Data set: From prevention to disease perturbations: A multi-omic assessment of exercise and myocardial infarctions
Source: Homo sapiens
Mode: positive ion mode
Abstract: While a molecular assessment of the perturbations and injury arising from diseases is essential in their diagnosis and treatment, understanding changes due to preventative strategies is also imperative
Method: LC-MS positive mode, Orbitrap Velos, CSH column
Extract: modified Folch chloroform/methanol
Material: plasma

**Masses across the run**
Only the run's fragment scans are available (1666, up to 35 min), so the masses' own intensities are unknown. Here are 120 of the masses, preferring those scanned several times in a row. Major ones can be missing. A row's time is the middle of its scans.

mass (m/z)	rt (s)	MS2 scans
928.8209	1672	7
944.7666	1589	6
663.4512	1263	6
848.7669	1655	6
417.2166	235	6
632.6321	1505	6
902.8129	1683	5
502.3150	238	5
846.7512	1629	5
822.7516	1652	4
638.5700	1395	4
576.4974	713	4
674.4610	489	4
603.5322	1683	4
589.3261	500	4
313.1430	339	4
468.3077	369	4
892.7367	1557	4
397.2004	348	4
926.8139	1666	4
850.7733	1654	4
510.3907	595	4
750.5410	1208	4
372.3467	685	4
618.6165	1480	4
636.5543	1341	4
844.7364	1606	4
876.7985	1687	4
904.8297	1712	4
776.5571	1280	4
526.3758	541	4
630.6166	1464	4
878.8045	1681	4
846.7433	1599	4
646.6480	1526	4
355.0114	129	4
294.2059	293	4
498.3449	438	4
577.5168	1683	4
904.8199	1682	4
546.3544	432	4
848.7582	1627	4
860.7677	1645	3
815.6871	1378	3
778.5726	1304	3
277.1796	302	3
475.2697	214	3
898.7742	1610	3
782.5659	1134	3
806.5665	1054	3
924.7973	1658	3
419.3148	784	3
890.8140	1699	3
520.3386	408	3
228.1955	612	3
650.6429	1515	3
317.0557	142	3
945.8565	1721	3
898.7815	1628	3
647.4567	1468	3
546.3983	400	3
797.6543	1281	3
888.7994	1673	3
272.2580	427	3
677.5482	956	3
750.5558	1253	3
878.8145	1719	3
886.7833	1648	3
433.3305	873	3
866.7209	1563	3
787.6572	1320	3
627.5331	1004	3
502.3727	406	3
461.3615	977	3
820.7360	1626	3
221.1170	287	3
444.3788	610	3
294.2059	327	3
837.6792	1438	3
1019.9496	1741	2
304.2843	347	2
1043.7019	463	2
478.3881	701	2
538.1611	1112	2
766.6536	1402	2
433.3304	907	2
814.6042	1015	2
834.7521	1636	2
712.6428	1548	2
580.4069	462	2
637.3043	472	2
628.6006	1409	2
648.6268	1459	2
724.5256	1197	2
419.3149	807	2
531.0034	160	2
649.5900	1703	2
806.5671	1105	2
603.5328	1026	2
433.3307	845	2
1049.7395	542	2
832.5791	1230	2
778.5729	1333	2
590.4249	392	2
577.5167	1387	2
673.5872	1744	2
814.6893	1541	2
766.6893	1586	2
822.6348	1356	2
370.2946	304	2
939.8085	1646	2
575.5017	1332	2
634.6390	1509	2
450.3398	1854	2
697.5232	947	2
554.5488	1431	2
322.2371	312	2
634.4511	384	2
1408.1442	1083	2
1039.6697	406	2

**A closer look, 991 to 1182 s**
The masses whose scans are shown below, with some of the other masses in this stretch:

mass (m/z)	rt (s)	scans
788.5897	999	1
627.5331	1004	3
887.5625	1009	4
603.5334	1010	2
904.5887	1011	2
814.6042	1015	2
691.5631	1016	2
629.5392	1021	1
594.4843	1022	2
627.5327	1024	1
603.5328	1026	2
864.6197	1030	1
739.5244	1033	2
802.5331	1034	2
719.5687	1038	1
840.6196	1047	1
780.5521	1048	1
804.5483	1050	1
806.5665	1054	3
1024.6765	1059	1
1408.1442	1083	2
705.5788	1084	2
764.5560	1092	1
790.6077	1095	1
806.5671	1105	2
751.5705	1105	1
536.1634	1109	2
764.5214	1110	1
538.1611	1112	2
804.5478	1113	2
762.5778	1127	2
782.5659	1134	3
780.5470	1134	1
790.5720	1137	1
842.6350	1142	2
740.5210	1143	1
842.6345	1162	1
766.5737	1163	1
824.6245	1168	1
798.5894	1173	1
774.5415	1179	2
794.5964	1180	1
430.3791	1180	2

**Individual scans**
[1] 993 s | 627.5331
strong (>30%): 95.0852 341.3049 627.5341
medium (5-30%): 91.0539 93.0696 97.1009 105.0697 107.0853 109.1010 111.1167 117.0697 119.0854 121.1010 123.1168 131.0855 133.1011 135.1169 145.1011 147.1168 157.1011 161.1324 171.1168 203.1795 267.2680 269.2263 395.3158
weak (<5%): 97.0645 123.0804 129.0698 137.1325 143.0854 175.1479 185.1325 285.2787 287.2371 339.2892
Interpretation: Ion formula probably C41H71O4+.
Peaks:
91.0539 = C7H7+
93.0696 = C7H9+
95.0852 = C7H11+
97.1009 = C7H13+
105.0697 = C8H9+
107.0853 = C8H11+
109.1010 = C8H13+
111.1167 = C8H15+
117.0697 = C9H9+
119.0854 = C9H11+
121.1010 = C9H13+
123.1168 = C9H15+
131.0855 = C10H11+
133.1011 = C10H13+
135.1169 = C10H15+
137.1325 = C10H17+
145.1011 = C11H13+
147.1168 = C11H15+
157.1011 = C12H13+
161.1324 = C12H17+
171.1168 = C13H15+
175.1479 = C13H19+
203.1795 = C15H23+
267.2680 = C18H35O+
269.2263 = C20H29+
341.3049 = C21H41O3+
395.3158 = C24H43O4+
627.5341 = C41H71O4+ precursor

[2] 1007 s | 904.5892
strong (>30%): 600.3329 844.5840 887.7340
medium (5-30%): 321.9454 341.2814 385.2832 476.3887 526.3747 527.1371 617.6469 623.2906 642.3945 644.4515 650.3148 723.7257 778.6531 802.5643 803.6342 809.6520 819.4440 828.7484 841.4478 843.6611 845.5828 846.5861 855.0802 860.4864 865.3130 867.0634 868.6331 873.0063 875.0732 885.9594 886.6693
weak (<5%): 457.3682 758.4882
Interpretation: Ion formula probably C47H87NO13P+. Much of the strong signal is not assigned to this ion.

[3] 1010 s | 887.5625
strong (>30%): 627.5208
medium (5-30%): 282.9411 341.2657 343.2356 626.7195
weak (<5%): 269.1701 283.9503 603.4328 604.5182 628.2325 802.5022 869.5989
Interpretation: Likely the lipid PI 38:4 (C47H83O13P, [M+H]+). A better scan would help confirm this.
Peaks:
627.5208 = C37H71O7+

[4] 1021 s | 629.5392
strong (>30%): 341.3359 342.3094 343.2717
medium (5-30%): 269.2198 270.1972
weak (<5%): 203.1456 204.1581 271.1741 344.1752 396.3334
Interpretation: Ion formula probably C41H71O4+. What was isolated is the M+2 isotope of that ion.

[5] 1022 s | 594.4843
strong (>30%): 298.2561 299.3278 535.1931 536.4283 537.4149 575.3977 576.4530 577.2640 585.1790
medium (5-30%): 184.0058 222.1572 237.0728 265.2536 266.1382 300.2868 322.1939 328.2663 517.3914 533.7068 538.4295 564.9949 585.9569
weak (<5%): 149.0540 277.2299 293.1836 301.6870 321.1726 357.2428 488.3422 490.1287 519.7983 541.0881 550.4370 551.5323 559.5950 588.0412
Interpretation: The ion is C32H69NO6P+. A better scan would help confirm this.

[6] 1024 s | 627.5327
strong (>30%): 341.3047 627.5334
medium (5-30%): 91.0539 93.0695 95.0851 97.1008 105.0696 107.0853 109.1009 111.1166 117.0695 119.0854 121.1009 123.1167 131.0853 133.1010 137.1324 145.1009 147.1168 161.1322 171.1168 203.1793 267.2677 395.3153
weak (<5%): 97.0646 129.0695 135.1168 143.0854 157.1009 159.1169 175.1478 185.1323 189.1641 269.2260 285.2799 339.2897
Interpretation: Ion formula probably C41H71O4+.
Peaks:
91.0539 = C7H7+
93.0695 = C7H9+
95.0851 = C7H11+
97.1008 = C7H13+
105.0696 = C8H9+
107.0853 = C8H11+
109.1009 = C8H13+
111.1166 = C8H15+
117.0695 = C9H9+
119.0854 = C9H11+
121.1009 = C9H13+
123.1167 = C9H15+
131.0853 = C10H11+
133.1010 = C10H13+
135.1168 = C10H15+
137.1324 = C10H17+
145.1009 = C11H13+
147.1168 = C11H15+
157.1009 = C12H13+
161.1322 = C12H17+
171.1168 = C13H15+
175.1478 = C13H19+
203.1793 = C15H23+
267.2677 = C18H35O+
269.2260 = C20H29+
341.3047 = C21H41O3+
395.3153 = C24H43O4+
627.5334 = C41H71O4+ precursor

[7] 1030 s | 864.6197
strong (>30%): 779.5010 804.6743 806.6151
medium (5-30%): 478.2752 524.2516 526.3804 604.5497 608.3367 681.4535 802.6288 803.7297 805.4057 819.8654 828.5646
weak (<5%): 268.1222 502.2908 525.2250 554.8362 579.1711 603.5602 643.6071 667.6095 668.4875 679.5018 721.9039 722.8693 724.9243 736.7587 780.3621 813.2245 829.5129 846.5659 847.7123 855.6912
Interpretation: Ion formula probably C46H90NO11S+. A better scan would help confirm this.
Peaks:
524.2516 = C23H42NO10S+
806.6151 = C44H88NO9S+

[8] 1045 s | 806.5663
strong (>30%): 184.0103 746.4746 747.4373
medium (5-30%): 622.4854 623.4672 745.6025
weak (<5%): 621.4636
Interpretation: Ion formula probably C46H81NO8P+. A better scan would help confirm this. Much of the strong signal is not assigned to this ion.

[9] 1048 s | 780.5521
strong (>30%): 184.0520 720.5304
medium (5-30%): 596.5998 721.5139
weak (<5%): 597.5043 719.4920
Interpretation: Likely the lipid PC 36:5 (C44H78NO8P, [M+H]+).
Peaks:
720.5304 = C42H75NO6P+
721.5139 = C42H74O7P+

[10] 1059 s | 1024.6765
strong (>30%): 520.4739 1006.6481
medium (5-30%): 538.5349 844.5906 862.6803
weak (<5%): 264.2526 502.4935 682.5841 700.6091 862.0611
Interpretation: Ion formula probably C52H98NO18+. A better scan would help confirm this.

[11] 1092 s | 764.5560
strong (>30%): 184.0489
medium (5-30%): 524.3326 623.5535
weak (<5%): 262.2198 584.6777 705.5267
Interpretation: Ion formula probably C44H79NO7P+. A better scan would help confirm this.
Peaks:
623.5535 = C39H76O3P+

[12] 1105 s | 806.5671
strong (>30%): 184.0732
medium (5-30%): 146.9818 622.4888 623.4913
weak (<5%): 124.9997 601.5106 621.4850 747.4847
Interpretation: Ion C46H81NO8P+, likely [M+H]+ of C46H80NO8P; structure open.
Peaks:
184.0732 = C5H15NO4P+
623.4913 = C40H65NO4+•

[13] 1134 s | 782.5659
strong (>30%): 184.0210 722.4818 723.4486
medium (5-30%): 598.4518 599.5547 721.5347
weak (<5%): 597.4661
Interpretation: Ion formula probably C44H81NO8P+.

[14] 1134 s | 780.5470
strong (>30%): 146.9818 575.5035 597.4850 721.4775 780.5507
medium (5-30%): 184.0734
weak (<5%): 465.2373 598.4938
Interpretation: Ion C42H80NNaO8P+, likely [M+Na]+ of C42H80NO8P; structure open.
Peaks:
146.9818 = C2H5NaO4P+
575.5035 = C37H67O4+
721.4775 = C39H71NaO8P+
780.5507 = C42H80NNaO8P+ precursor

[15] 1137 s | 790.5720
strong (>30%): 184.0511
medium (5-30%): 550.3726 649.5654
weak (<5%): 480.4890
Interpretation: Ion formula probably C46H81NO7P+.
Peaks:
649.5654 = C41H78O3P+

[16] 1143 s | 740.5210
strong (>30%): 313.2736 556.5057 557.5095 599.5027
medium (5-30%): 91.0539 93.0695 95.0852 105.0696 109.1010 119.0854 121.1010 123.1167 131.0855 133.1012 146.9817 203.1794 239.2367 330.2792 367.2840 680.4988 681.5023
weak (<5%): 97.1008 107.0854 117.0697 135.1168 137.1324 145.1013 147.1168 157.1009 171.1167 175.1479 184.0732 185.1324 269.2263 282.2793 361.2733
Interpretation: Ion C41H75NO8P+, likely [M+H]+ of C41H74NO8P; structure open.
Peaks:
91.0539 = C7H7+
93.0695 = C7H9+
95.0852 = C7H11+
105.0696 = C8H9+
107.0854 = C8H11+
109.1010 = C8H13+
117.0697 = C9H9+
119.0854 = C9H11+
121.1010 = C9H13+
123.1167 = C9H15+
131.0855 = C10H11+
133.1012 = C10H13+
147.1168 = C11H15+
184.0732 = C5H15NO4P+
203.1794 = C15H23+
239.2367 = C16H31O+
269.2263 = C20H29+
313.2736 = C19H37O3+
330.2792 = C22H36NO+
361.2733 = C23H37O3+
367.2840 = C22H39O4+
599.5027 = C39H67O4+
680.4988 = C39H71NO6P+

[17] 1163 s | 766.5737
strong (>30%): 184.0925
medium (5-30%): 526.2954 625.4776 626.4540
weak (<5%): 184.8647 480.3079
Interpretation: Ion formula probably C44H81NO7P+. A better scan would help confirm this. Much of the strong signal is not assigned to this ion.

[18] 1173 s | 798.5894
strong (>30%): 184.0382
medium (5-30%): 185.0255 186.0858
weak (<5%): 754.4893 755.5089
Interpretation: Tentatively the lipid PE 40:4 (C45H82NO8P, [M+H]+). What was isolated is the M+2 isotope of that ion.

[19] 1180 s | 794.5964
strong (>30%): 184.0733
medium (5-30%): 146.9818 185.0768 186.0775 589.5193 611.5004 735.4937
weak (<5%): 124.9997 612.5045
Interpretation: Tentatively the lipid PC O-38:6 (C46H82NO7P, [M+H]+). What was isolated is the M+2 isotope of that ion.

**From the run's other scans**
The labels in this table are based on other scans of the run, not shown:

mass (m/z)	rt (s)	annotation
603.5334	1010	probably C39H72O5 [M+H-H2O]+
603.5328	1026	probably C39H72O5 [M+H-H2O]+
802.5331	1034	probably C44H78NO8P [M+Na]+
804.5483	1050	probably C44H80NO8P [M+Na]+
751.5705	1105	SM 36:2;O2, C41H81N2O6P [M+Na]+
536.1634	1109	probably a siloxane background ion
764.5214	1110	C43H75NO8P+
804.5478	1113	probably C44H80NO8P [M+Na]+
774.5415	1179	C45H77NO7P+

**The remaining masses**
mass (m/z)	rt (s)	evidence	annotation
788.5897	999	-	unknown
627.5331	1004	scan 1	tentatively C41H71O4+
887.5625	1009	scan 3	likely PI 38:4, C47H83O13P [M+H]+
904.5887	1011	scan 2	tentatively C47H87NO13P+ (the spectrum may be mixed)
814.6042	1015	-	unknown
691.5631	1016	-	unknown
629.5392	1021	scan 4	perhaps an isotope peak of C41H71O4+
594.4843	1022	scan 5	probably C32H69NO6P+
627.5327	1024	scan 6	tentatively C41H71O4+
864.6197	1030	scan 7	tentatively C46H90NO11S+
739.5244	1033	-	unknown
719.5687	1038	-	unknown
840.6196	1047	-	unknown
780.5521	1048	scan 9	likely PC 36:5, C44H78NO8P [M+H]+
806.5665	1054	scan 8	tentatively C46H81NO8P+ (the spectrum may be mixed)
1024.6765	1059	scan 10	tentatively C52H98NO18+
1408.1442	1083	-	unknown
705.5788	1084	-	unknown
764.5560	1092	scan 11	tentatively C44H79NO7P+
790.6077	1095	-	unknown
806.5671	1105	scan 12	probably C46H80NO8P [M+H]+
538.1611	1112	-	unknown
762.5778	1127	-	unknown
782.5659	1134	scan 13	tentatively C44H81NO8P+
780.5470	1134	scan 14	probably C42H80NO8P [M+Na]+
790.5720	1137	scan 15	tentatively C46H81NO7P+
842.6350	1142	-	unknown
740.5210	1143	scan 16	probably C41H74NO8P [M+H]+
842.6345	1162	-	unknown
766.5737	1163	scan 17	tentatively C44H81NO7P+ (the spectrum may be mixed)
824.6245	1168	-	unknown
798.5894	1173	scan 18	perhaps an isotope peak of C45H83NO8P+
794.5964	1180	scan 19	perhaps an isotope peak of C46H83NO7P+
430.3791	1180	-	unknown